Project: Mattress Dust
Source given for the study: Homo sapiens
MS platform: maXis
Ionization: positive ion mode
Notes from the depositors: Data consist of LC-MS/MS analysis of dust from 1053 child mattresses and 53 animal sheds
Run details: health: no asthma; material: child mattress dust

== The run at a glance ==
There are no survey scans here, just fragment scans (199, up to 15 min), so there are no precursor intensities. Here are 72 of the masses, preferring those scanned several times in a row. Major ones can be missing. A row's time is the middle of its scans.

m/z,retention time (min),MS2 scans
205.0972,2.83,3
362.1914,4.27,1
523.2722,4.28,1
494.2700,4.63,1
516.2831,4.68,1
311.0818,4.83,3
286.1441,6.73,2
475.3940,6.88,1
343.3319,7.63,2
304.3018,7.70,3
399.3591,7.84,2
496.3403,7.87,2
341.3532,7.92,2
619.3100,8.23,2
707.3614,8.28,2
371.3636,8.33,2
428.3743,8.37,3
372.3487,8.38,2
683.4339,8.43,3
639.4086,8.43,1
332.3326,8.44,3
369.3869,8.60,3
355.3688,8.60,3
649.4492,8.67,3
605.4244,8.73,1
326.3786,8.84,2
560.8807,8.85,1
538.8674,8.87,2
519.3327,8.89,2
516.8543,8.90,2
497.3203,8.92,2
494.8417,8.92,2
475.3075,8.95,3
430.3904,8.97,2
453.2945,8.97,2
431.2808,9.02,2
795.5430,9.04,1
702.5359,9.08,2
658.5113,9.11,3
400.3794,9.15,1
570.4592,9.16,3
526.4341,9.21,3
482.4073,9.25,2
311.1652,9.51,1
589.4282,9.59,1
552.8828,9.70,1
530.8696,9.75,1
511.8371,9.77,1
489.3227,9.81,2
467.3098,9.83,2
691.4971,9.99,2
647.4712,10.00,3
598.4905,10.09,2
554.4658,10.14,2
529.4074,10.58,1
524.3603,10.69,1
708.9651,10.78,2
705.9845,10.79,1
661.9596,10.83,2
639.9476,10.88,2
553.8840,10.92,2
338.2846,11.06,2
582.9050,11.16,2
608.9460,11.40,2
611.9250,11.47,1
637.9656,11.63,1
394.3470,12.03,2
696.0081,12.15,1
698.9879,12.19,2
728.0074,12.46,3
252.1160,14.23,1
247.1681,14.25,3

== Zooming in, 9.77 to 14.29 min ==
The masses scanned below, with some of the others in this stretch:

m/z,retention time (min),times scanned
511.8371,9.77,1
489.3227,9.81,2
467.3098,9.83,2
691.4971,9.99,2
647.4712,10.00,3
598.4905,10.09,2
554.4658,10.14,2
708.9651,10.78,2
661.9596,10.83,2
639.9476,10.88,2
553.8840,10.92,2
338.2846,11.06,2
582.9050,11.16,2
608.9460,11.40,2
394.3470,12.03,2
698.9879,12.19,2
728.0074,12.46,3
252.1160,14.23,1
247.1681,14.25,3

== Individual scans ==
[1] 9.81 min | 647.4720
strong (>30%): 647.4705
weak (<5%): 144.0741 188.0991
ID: Ion formula probably C33H68NaO10+. A better scan would help confirm this.

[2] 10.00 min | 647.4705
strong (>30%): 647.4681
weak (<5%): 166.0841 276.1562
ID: Likely formula C33H68O10 ([M+Na]+, ion C33H68NaO10+). A better scan would help confirm this.
Ranked candidates for C33H68O10 [M+Na]+: CCCCCCCCCCCCCCCOCCOCCOCCOCCOCCOCCOCCOCCOCCO, p=0.17 | CCCCCCCCCCCCOCC(C)OCC(C)OCC(C)OCCOCCOCCOCCOCCOCCO, p=0.07 | CCCCCCCCCCCCCOCCOCCOCCOCCOCCOCCOCCOCCOCCOCC, p=0.06 | not listed, p=0.70

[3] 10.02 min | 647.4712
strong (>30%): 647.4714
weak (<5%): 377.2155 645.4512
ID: Likely formula C33H68O10 ([M+Na]+, ion C33H68NaO10+). A better scan would help confirm this.
Ranked candidates for C33H68O10 [M+Na]+: CCCCCCCCCCCCCCCOCCOCCOCCOCCOCCOCCOCCOCCOCCO, p=0.17 | CCCCCCCCCCCCOCC(C)OCC(C)OCC(C)OCCOCCOCCOCCOCCOCCO, p=0.07 | CCCCCCCCCCCCCOCCOCCOCCOCCOCCOCCOCCOCCOCCOCC, p=0.06 | not listed, p=0.70
Fragment ions: 647.4714 C33H68NaO10+ (precursor) | 377.2155 C16H34NaO8+

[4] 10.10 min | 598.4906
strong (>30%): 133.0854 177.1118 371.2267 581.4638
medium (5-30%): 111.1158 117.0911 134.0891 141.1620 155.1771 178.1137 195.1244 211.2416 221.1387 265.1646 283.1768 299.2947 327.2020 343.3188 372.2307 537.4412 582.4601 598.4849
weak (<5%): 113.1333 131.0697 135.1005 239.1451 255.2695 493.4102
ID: Tentatively CCCCCCCCCCCCCCCOCCOCCOCCOCCOCCOCCOCCOCCO or a related isomer (C31H64O9, [M+NH4]+). Class: Organooxygen compounds.
Ranked candidates for C31H64O9 [M+NH4]+: CCCCCCCCCCCCCCCOCCOCCOCCOCCOCCOCCOCCOCCO, p=0.41 | not listed, p=0.59
Fragment ions: 598.4849 C31H68NO9+ (precursor) | 582.4601 C30H64NO9+ (loss of CH4) | 581.4638 C31H65O9+ (loss of NH3) | 537.4412 C29H61O8+ (loss of C2H7NO) | 493.4102 C27H57O7+ | 371.2267 C16H35O9+ | 327.2020 C14H31O8+ | 299.2947 C19H39O2+ | 283.1768 C12H27O7+ | 265.1646 C12H25O6+ | 255.2695 C17H35O+ | 239.1451 C17H19O+ | 211.2416 C15H31+ | 195.1244 C8H19O5+ | 141.1620 C10H21+ | 135.1005 C6H15O3+ | 131.0697 C6H11O3+ | 117.0911 C6H13O2+ | 113.1333 C8H17+ | 111.1158 C8H15+

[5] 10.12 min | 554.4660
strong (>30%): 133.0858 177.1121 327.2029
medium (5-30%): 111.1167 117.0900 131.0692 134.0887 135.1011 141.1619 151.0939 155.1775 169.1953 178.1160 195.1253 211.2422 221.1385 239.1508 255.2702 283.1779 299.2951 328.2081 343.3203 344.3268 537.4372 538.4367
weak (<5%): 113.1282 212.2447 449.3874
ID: Tentatively CCCCCCCCCCCCCCCOCCOCCOCCOCCOCCOCCOCCO or a related isomer (C29H60O8, [M+NH4]+).
Fragment ions: 538.4367 C28H60NO8+ (loss of CH4) | 537.4372 C29H61O8+ (loss of NH3) | 449.3874 C25H53O6+ | 327.2029 C14H31O8+ | 299.2951 C19H39O2+ | 255.2702 C17H35O+ | 211.2422 C15H31+ | 169.1953 C12H25+ | 155.1775 C11H23+ | 141.1619 C10H21+ | 135.1011 C6H15O3+ | 131.0692 C6H11O3+ | 117.0900 C6H13O2+ | 111.1167 C8H15+

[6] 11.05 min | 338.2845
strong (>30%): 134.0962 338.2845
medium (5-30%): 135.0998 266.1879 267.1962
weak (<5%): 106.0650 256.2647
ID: [M+H]+ of C24H35N, probably CC(C)(C)CC(C)(C)c1ccc(Nc2ccc(C(C)(C)C)cc2)cc1.
Ranked candidates for C24H35N [M+H]+: CC(C)(C)CC(C)(C)c1ccc(Nc2ccc(C(C)(C)C)cc2)cc1, p=0.75 | not listed, p=0.25
Fragment ions: 338.2845 C24H36N+ (precursor) | 266.1879 C19H24N+ (loss of C5H12) | 134.0962 C9H12N+ | 106.0650 C7H8N+

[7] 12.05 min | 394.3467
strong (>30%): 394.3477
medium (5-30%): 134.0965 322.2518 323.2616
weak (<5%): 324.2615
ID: [M+H]+ of C28H43N, probably DODPA, CC(C)(C)CC(C)(C)c1ccc(Nc2ccc(C(C)(C)CC(C)(C)C)cc2)cc1.
Ranked candidates for C28H43N [M+H]+: DODPA, CC(C)(C)CC(C)(C)c1ccc(Nc2ccc(C(C)(C)CC(C)(C)C)cc2)cc1, p=0.71 | CCCCCC(C)(C)c1ccc(Nc2ccc(C(C)(C)CCCCC)cc2)cc1, p=0.12 | CCC(C)(C)C(C)(C)c1ccc(Nc2ccc(C(C)(C)C(C)(C)CC)cc2)cc1, p=0.04 | not listed, p=0.13
Fragment ions: 394.3477 C28H44N+ (precursor) | 322.2518 C23H32N+ (loss of C5H12) | 134.0965 C9H12N+

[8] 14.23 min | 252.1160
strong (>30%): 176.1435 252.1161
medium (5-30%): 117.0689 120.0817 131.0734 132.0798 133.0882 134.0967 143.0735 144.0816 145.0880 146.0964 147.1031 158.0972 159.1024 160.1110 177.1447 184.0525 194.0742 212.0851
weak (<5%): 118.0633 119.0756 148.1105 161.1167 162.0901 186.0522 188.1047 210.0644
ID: Formula candidates: C12H18N3OS+ 0.44; C14H19ClNO+ 0.09.

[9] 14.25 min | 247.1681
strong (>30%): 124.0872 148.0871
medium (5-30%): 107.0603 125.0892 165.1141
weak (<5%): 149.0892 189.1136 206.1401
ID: Ion formula probably C12H19N6+.
Fragment ions: 189.1136 C10H13N4+ (loss of C2H6N2) | 165.1141 C8H13N4+ (loss of C4H6N2) | 148.0871 C8H10N3+ (loss of C4H9N3) | 124.0872 C6H10N3+ | 107.0603 C6H7N2+

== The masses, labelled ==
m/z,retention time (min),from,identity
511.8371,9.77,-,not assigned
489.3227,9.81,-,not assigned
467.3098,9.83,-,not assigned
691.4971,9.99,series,"probably a PEG-type polymer or detergent, in a series 44.026 Da apart in neutral mass"
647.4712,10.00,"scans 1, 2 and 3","probably C33H68O10 [M+Na]+, in a PEG-type series, so probably a contaminant"
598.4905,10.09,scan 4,"tentatively CCCCCCCCCCCCCCCOCCOCCOCCOCCOCCOCCOCCOCCO or an isomer, C31H64O9 [M+NH4]+, usually a lab contaminant"
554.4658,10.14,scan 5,"tentatively CCCCCCCCCCCCCCCOCCOCCOCCOCCOCCOCCOCCO or an isomer, C29H60O8 [M+NH4]+, usually a lab contaminant"
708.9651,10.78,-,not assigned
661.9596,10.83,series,"probably a PEG-type polymer or detergent, in a series 44.026 Da apart in neutral mass"
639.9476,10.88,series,"probably a PEG-type polymer or detergent, in a series 44.026 Da apart in neutral mass"
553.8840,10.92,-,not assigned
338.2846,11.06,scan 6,"likely CC(C)(C)CC(C)(C)c1ccc(Nc2ccc(C(C)(C)C)cc2)cc1, C24H35N [M+H]+, usually a lab contaminant"
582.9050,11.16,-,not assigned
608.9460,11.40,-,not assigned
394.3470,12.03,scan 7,"likely DODPA, C28H43N [M+H]+, usually a lab contaminant"
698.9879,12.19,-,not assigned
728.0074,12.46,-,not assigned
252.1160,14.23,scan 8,not assigned
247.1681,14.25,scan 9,tentatively C12H19N6+